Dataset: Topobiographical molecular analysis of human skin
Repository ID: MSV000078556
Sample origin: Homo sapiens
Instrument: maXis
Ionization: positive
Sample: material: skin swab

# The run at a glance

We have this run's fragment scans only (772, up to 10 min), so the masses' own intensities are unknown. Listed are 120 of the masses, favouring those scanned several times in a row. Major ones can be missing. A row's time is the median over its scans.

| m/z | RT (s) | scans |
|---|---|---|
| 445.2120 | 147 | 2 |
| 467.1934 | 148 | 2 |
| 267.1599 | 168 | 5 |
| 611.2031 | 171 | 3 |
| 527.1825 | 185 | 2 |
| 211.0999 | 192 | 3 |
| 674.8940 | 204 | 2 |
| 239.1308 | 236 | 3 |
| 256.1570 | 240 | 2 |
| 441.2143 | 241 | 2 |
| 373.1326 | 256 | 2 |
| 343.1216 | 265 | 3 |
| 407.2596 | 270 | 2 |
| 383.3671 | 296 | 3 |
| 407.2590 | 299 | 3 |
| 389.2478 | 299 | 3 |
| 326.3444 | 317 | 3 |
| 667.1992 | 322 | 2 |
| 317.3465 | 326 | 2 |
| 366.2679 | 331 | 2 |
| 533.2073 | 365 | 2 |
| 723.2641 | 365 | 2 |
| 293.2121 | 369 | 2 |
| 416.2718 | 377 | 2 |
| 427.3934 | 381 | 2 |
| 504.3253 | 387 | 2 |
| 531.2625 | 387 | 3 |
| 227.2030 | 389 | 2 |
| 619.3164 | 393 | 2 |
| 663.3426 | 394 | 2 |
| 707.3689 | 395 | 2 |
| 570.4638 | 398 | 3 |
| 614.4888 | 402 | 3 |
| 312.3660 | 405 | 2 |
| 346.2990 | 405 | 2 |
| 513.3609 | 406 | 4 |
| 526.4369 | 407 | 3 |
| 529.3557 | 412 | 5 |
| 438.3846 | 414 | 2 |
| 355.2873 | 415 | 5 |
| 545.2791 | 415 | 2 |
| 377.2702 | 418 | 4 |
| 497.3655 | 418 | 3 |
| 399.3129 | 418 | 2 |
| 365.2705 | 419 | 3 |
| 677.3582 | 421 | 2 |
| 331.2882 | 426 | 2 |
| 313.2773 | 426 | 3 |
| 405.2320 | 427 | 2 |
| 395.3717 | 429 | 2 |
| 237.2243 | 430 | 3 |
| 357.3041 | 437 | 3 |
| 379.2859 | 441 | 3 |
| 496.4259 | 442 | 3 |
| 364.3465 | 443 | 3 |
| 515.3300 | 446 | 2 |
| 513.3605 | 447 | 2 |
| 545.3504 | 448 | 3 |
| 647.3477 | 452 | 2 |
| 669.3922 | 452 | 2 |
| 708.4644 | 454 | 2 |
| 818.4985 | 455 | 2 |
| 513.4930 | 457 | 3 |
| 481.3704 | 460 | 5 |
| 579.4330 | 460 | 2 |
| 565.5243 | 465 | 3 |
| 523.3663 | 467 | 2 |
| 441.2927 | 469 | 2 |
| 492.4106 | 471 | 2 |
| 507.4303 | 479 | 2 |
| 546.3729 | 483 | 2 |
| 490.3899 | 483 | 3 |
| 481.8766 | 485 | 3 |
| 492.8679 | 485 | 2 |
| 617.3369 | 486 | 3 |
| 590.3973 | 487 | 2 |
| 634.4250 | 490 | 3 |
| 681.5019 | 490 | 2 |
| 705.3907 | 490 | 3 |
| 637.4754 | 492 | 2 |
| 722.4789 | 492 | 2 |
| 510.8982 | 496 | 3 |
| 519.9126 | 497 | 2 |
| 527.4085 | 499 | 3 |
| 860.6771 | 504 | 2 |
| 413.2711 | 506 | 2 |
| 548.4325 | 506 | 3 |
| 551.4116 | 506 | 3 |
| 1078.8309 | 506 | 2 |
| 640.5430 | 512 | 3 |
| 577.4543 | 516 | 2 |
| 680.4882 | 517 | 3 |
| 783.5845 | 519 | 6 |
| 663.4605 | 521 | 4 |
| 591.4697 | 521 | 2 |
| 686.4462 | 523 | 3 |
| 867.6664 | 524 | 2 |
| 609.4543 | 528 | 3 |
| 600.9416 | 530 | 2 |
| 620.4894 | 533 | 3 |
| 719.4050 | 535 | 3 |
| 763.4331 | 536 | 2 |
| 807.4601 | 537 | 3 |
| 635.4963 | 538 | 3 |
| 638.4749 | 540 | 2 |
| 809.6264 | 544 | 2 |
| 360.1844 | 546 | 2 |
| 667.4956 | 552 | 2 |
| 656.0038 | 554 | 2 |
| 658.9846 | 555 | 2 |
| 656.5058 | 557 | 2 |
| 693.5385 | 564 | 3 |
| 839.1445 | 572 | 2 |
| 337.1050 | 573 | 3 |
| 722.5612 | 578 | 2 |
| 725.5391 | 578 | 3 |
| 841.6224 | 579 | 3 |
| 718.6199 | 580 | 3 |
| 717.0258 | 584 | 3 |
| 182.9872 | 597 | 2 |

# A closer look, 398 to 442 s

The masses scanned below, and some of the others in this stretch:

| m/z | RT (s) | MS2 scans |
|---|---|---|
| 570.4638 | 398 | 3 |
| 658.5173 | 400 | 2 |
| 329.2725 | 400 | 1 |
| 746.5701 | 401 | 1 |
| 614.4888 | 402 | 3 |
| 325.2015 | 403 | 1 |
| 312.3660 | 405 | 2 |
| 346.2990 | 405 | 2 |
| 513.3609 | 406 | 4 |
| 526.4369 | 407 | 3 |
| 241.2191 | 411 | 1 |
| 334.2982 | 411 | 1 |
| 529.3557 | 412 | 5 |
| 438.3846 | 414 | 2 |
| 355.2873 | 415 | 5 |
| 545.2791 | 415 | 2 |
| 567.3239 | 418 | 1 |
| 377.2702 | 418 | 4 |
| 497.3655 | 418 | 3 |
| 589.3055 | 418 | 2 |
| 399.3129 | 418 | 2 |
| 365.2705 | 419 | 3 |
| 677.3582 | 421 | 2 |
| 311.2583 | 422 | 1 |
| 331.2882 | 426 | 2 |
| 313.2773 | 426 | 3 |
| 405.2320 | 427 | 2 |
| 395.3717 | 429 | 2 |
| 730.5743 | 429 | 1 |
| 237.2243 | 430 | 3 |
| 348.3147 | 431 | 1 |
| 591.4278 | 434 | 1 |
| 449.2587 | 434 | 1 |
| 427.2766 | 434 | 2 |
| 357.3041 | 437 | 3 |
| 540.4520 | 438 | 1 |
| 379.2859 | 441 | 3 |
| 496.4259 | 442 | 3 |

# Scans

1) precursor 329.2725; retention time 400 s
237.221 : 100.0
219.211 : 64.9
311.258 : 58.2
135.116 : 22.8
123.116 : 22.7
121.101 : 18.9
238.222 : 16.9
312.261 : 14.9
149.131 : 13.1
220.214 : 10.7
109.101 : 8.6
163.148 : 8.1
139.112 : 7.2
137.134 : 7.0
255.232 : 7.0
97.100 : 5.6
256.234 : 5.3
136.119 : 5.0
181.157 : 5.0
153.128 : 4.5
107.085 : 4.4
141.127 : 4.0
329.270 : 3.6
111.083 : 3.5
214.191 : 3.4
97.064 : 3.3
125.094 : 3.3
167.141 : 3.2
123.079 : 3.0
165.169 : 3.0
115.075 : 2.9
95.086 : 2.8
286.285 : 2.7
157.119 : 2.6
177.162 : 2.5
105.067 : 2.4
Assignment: Probably MG 16:1, C19H36O4, as [M+H]+.
Peak assignments:
m/z 329.270 precursor
m/z 311.258 C19H35O3+ loss of H2O
m/z 255.232 C16H31O2+ loss of C3H6O2
m/z 237.221 C16H29O+ loss of C3H8O3
m/z 219.211 C16H27+
m/z 181.157 C12H21O+ loss of C7H16O3
m/z 163.148 C12H19+
m/z 153.128 C10H17O+ loss of C9H20O3
m/z 149.131 C11H17+
m/z 141.127 C9H17O+ loss of C10H20O3
m/z 139.112 C9H15O+ loss of C10H22O3
m/z 135.116 C10H15+
m/z 123.116 C9H15+
m/z 121.101 C9H13+
m/z 109.101 C8H13+
m/z 107.085 C8H11+
m/z 97.100 C7H13+

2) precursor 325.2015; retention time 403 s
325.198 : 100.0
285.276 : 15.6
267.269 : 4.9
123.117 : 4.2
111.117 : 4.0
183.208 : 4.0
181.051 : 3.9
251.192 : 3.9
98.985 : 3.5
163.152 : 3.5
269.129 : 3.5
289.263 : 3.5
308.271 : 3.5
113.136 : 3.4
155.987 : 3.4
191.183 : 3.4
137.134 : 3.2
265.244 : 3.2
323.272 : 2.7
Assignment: Ion formula C16H30NaO5+; adduct and structure open. This ion alone may not settle the call.

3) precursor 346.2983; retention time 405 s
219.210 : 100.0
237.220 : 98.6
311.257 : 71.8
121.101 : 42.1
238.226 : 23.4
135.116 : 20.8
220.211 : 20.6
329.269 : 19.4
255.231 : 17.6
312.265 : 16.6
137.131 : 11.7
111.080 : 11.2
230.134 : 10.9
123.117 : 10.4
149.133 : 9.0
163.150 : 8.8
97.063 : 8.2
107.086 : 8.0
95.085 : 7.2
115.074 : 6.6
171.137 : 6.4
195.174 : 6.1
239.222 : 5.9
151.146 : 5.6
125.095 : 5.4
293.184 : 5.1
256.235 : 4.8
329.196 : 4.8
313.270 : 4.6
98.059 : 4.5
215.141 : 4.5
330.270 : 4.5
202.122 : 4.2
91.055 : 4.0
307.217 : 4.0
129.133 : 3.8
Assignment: C19H40NO4+; most likely C19H36O4 as [M+NH4]+. No structure assigned. Likely class: Glycerolipids.
Peak assignments:
m/z 329.269 C19H37O4+ loss of NH3
m/z 311.257 C19H35O3+ loss of H2O + NH3
m/z 255.231 C16H31O2+ loss of C3H9NO2
m/z 237.220 C16H29O+
m/z 219.210 C16H27+
m/z 171.137 C10H19O2+ loss of C9H21NO2
m/z 151.146 C11H19+
m/z 149.133 C11H17+
m/z 137.131 C10H17+
m/z 135.116 C10H15+
m/z 125.095 C8H13O+
m/z 123.117 C9H15+
m/z 121.101 C9H13+
m/z 115.074 C6H11O2+
m/z 111.080 C7H11O+
m/z 107.086 C8H11+
m/z 97.063 C6H9O+
m/z 95.085 C7H11+
m/z 91.055 C7H7+

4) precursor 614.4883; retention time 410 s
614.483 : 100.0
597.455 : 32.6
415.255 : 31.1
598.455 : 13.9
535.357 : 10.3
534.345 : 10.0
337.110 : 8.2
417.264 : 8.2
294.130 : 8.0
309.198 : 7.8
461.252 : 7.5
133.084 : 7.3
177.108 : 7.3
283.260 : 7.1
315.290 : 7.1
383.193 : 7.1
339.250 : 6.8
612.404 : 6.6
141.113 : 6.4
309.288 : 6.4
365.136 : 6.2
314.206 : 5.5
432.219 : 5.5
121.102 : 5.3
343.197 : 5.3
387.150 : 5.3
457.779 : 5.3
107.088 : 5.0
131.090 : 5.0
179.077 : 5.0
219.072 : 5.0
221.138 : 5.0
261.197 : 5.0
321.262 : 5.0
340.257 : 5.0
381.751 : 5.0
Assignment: Tentative composition C31H68NO10+. This scan alone may not settle the call.

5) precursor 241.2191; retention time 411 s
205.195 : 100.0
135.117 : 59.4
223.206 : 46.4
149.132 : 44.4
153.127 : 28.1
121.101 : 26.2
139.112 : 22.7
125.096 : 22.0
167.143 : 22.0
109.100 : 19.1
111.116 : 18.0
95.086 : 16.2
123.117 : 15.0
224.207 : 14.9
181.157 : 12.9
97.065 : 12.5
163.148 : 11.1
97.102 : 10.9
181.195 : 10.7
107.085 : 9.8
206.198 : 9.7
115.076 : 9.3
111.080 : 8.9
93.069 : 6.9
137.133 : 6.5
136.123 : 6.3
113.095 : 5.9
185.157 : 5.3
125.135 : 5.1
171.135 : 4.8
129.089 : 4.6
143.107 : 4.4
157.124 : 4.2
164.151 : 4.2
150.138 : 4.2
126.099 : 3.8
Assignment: C15H29O2+; most likely C15H28O2 as [M+H]+. No structure assigned.
Peak assignments:
m/z 223.206 C15H27O+ loss of H2O
m/z 205.195 C15H25+ loss of 2 H2O
m/z 181.195 C13H25+ loss of C2H4O2
m/z 181.157 C12H21O+ loss of C3H8O
m/z 171.135 C10H19O2+ loss of C5H10
m/z 167.143 C11H19O+ loss of C4H10O
m/z 163.148 C12H19+
m/z 153.127 C10H17O+ loss of C5H12O
m/z 143.107 C8H15O2+ loss of C7H14
m/z 139.112 C9H15O+ loss of C6H14O
m/z 137.133 C10H17+ loss of C5H12O2
m/z 129.089 C7H13O2+ loss of C8H16
m/z 125.096 C8H13O+ loss of C7H16O
m/z 123.117 C9H15+ loss of C6H14O2
m/z 121.101 C9H13+
m/z 115.076 C6H11O2+ loss of C9H18
m/z 113.095 C7H13O+ loss of C8H16O
m/z 111.116 C8H15+ loss of C7H14O2
m/z 111.080 C7H11O+ loss of C8H18O
m/z 109.100 C8H13+ loss of C7H16O2
m/z 107.085 C8H11+
m/z 97.102 C7H13+ loss of C8H16O2
m/z 97.065 C6H9O+ loss of C9H20O
m/z 95.086 C7H11+ loss of C8H18O2
m/z 93.069 C7H9+

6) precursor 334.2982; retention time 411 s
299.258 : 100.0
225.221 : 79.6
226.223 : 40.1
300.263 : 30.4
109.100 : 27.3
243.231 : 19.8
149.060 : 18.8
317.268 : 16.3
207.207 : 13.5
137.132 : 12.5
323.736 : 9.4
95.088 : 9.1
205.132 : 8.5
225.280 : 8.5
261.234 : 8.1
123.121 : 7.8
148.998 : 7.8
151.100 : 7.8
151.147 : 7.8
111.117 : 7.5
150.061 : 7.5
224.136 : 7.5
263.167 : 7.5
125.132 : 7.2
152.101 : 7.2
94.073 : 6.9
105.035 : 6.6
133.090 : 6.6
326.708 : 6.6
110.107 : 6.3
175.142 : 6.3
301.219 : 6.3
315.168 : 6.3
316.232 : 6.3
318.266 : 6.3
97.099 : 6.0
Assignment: Tentatively the lipid MG 15:0 (C18H36O4, [M+NH4]+). This scan alone may not settle the call.
Peak assignments:
m/z 317.268 C18H37O4+ loss of NH3
m/z 299.258 C18H35O3+ loss of H2O + NH3
m/z 243.231 C15H31O2+ loss of C3H9NO2
m/z 225.221 C15H29O+
m/z 151.147 C11H19+
m/z 137.132 C10H17+
m/z 125.132 C9H17+
m/z 111.117 C8H15+
m/z 109.100 C8H13+
m/z 97.099 C7H13+

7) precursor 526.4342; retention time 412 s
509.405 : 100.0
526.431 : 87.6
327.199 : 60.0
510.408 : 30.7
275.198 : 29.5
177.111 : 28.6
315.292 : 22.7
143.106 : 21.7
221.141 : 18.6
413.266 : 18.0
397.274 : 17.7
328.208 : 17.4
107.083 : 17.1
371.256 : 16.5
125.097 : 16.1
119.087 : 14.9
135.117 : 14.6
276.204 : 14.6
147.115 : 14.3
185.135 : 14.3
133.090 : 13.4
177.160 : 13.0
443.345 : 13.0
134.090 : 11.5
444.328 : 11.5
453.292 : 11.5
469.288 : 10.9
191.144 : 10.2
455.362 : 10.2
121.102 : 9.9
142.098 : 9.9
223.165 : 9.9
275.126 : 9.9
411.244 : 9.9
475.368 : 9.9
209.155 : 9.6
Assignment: C27H60NO8+; most likely C27H56O8 as [M+NH4]+. No structure assigned. This scan alone may not settle the call.
Ranked candidates for C27H56O8 [M+NH4]+:
CCCCCCCCCCCCCOCCOCCOCCOCCOCCOCCOCCO: 0.16
CC(C)CCCCCCCCCCOCCOCCOCCOCCOCCOCCOCCO: 0.12
other: 0.72
Peak assignments:
m/z 526.431 precursor
m/z 509.405 C27H57O8+ loss of NH3
m/z 397.274 C19H41O8+ loss of C8H19N
m/z 327.199 C14H31O8+ loss of C13H29N
m/z 275.198 C18H27O2+
m/z 209.155 C13H21O2+
m/z 147.115 C11H15+
m/z 143.106 C8H15O2+
m/z 135.117 C10H15+
m/z 125.097 C8H13O+
m/z 121.102 C9H13+

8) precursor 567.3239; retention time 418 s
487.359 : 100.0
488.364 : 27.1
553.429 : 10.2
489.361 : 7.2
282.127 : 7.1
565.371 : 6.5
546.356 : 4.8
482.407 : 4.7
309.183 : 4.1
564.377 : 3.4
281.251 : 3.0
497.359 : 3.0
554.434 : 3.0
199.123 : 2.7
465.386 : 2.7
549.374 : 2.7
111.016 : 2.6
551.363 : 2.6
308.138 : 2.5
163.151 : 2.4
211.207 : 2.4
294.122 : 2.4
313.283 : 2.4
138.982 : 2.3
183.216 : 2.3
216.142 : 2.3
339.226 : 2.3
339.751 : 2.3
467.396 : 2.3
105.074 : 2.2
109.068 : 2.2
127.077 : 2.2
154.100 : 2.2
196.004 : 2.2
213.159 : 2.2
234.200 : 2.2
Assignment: Tentatively CCCCCCCCCCCCCOCCOCCOCCOCCOCCOCCOS(=O)(=O)O or a related isomer (C25H52O10S, [M+Na]+). Likely class: Organic sulfuric acids and derivatives.
Peak assignments:
m/z 487.359 C25H52NaO7+ loss of SO3

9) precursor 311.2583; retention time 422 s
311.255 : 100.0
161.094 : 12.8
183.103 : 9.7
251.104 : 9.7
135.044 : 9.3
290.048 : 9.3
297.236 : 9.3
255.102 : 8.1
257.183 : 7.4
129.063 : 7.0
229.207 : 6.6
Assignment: Tentative composition C19H35O3+.

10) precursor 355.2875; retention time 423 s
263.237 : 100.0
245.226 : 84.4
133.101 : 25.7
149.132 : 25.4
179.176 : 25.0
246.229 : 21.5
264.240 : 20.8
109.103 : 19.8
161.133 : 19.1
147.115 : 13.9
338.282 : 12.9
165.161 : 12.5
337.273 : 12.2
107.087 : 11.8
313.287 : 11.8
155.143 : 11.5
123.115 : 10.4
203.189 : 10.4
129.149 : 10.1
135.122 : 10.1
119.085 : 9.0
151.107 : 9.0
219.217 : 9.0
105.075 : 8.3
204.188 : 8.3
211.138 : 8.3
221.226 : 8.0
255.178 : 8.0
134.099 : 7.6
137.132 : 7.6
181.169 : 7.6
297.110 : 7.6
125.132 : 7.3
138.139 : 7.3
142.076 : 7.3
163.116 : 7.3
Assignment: Tentatively the lipid MG 18:2 (C21H38O4, [M+H]+).
Peak assignments:
m/z 337.273 C21H37O3+ loss of H2O
m/z 263.237 C18H31O+ loss of C3H8O3
m/z 245.226 C18H29+
m/z 221.226 C16H29+ loss of C5H10O4
m/z 165.161 C12H21+ loss of C9H18O4
m/z 161.133 C12H17+
m/z 155.143 C10H19O+
m/z 149.132 C11H17+
m/z 147.115 C11H15+
m/z 137.132 C10H17+
m/z 133.101 C10H13+
m/z 125.132 C9H17+
m/z 123.115 C9H15+
m/z 119.085 C9H11+
m/z 107.087 C8H11+

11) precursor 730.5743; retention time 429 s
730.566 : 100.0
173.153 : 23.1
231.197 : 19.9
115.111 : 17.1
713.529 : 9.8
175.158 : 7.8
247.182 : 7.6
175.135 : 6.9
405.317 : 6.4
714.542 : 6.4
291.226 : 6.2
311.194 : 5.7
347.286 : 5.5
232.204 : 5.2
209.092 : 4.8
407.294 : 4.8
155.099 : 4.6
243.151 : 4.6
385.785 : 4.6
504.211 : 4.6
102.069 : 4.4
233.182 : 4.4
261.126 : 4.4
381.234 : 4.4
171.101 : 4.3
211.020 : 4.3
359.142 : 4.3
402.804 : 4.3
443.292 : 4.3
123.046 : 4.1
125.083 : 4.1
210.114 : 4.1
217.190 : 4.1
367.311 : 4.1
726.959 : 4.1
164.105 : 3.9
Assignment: Tentative composition C37H80NO12+. This ion alone may not settle the call.
Peak assignments:
m/z 730.566 precursor
m/z 713.529 C37H77O12+ loss of NH3
m/z 261.126 C19H17O+
m/z 232.204 C16H26N+
m/z 173.153 C10H21O2+
m/z 171.101 C9H15O3+
m/z 164.105 C10H14NO+
m/z 115.111 C7H15O+

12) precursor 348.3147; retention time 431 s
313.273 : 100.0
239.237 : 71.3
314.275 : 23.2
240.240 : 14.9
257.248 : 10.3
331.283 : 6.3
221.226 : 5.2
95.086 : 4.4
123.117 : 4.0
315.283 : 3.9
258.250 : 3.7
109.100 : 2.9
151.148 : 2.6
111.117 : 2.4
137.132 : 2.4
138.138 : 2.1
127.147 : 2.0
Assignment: Tentatively the lipid MG 16:0 (C19H38O4, [M+NH4]+).
Peak assignments:
m/z 331.283 C19H39O4+ loss of NH3
m/z 313.273 C19H37O3+ loss of H2O + NH3
m/z 257.248 C16H33O2+ loss of C3H9NO2
m/z 239.237 C16H31O+
m/z 221.226 C16H29+
m/z 123.117 C9H15+
m/z 95.086 C7H11+

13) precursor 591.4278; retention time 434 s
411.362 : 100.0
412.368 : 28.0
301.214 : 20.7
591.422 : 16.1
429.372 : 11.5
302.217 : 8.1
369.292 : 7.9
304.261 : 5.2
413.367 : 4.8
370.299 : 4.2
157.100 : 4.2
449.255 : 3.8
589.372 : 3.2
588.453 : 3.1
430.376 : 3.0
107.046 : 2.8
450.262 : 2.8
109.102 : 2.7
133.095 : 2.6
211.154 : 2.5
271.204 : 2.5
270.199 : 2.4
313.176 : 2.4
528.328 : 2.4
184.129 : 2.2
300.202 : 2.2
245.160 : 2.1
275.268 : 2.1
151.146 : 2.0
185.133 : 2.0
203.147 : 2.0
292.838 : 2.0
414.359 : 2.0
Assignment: C35H59O7+; most likely C35H58O7 as [M+H]+. No structure assigned.
Ranked candidates for C35H58O7 [M+H]+:
CCC(CCC(C)C1CCC2C3C(=O)C=C4CC(OC5OC(CO)C(O)C(O)C5O)CCC4(C)C3CCC12C)C(C)C: 0.45
other: 0.55
Peak assignments:
m/z 591.422 precursor
m/z 429.372 C29H49O2+ loss of C6H10O5
m/z 411.362 C29H47O+ loss of C6H12O6
m/z 301.214 C20H29O2+
m/z 157.100 C12H13+

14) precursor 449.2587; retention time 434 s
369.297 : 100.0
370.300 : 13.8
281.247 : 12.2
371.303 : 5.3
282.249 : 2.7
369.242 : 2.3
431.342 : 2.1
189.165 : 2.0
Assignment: Tentatively 2-[2-(2-tetradecoxyethoxy)ethoxy]ethyl hydrogen sulfate, CCCCCCCCCCCCCCOCCOCCOCCOS(=O)(=O)O or a related isomer (C20H42O7S, [M+Na]+). Likely class: Organic sulfuric acids and derivatives.
Peak assignments:
m/z 369.297 C20H42NaO4+ loss of SO3
m/z 281.247 C18H33O2+

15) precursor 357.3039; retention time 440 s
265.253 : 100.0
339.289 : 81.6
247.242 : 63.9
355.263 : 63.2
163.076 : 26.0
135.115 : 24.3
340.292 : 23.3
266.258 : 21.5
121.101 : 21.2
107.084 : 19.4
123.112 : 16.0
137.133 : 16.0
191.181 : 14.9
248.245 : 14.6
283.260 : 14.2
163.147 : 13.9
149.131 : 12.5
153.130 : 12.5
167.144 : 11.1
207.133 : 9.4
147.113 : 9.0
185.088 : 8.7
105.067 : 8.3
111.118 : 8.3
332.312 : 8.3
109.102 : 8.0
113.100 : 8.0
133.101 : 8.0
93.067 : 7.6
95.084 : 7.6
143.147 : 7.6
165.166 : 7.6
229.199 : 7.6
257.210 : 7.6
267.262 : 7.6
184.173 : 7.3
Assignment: Tentatively the lipid MG 18:1 (C21H40O4, [M+H]+).
Peak assignments:
m/z 339.289 C21H39O3+ loss of H2O
m/z 283.260 C18H35O2+ loss of C3H6O2
m/z 265.253 C18H33O+ loss of C3H8O3
m/z 257.210 C15H29O3+ loss of C6H12O
m/z 247.242 C18H31+
m/z 167.144 C11H19O+ loss of C10H22O3
m/z 163.147 C12H19+
m/z 149.131 C11H17+
m/z 137.133 C10H17+
m/z 135.115 C10H15+
m/z 133.101 C10H13+
m/z 121.101 C9H13+
m/z 111.118 C8H15+
m/z 109.102 C8H13+
m/z 107.084 C8H11+
m/z 95.084 C7H11+

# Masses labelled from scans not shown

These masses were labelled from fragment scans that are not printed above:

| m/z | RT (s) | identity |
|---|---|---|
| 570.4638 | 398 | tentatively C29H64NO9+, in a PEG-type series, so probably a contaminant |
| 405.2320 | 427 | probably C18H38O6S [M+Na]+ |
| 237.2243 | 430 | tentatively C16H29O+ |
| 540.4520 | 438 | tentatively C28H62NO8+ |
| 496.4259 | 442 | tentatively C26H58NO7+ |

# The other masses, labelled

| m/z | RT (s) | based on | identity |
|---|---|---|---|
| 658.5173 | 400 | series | probably an ethoxylated polymer, one of a series with steps of C2H4O |
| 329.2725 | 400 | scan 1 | likely MG 16:1, C19H36O4 [M+H]+ |
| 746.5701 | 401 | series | probably an ethoxylated polymer, one of a series with steps of C2H4O |
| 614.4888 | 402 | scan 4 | tentatively C31H68NO10+, in a PEG-type series, so probably a contaminant |
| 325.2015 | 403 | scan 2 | probably C16H30NaO5+ |
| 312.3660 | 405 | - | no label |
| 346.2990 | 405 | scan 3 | probably C19H36O4 [M+NH4]+ |
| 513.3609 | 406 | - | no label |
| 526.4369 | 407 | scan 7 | probably C27H56O8 [M+NH4]+, in a PEG-type series, so probably a contaminant |
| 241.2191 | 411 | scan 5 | probably C15H28O2 [M+H]+ |
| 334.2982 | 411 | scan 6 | tentatively MG 15:0, C18H36O4 [M+NH4]+ |
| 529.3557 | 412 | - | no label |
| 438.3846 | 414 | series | probably an ethoxylated polymer, one of a series with steps of C2H4O |
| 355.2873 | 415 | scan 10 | tentatively MG 18:2, C21H38O4 [M+H]+ |
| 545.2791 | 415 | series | probably an ethoxylated polymer, one of a series with steps of C2H4O |
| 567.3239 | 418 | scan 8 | tentatively CCCCCCCCCCCCCOCCOCCOCCOCCOCCOCCOS(=O)(=O)O or an isomer, C25H52O10S [M+Na]+, usually a lab contaminant |
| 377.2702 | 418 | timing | probably [M+Na]+ of the molecule that gives 355.2873 (tentatively MG 18:2) |
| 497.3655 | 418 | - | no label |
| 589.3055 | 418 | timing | probably [M+2Na-H]+ of the molecule that gives 567.3239 (tentatively CCCCCCCCCCCCCOCCOCCOCCOCCOCCOCCOS(=O)(=O)O or an isomer), usually a lab contaminant |
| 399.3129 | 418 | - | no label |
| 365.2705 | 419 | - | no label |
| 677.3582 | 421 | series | probably an ethoxylated polymer, one of a series with steps of C2H4O |
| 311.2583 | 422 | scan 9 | tentatively C19H35O3+ |
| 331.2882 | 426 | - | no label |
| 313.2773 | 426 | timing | probably [M+H-H2O]+ of the molecule that gives 348.3147 (tentatively MG 16:0) |
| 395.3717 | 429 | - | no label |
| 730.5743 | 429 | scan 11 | tentatively C37H80NO12+ |
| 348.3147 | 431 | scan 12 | tentatively MG 16:0, C19H38O4 [M+NH4]+ |
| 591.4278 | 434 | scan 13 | probably C35H58O7 [M+H]+ |
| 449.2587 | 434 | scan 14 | tentatively 2-[2-(2-tetradecoxyethoxy)ethoxy]ethyl hydrogen sulfate or an isomer, C20H42O7S [M+Na]+, usually a lab contaminant |
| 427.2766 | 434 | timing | probably [M+H]+ of the molecule that gives 449.2587 (C20H42O7S), usually a lab contaminant |
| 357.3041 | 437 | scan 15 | tentatively MG 18:1, C21H40O4 [M+H]+ |
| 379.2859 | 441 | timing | probably [M+Na]+ of the molecule that gives 357.3041 (tentatively MG 18:1) |

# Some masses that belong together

- At 415 s, 2 masses probably come from one molecule, tentatively MG 18:2 (C21H38O4): 355.2873 [M+H]+ and 377.2702 [M+Na]+.
- At 418 s, 2 masses probably come from one molecule, tentatively CCCCCCCCCCCCCOCCOCCOCCOCCOCCOCCOS(=O)(=O)O or an isomer (C25H52O10S), usually a lab contaminant: 567.3239 [M+Na]+ and 589.3055 [M+2Na-H]+.
- At 431 s, 2 masses probably come from one molecule, tentatively MG 16:0 (C19H38O4): 348.3147 [M+NH4]+ and 313.2773 [M+H-H2O]+.
- At 434 s, 2 masses probably come from one molecule, tentatively 2-[2-(2-tetradecoxyethoxy)ethoxy]ethyl hydrogen sulfate or an isomer (C20H42O7S), usually a lab contaminant: 449.2587 [M+Na]+ and 427.2766 [M+H]+.
- At 437 s, 2 masses probably come from one molecule, tentatively MG 18:1 (C21H40O4): 357.3041 [M+H]+ and 379.2859 [M+Na]+.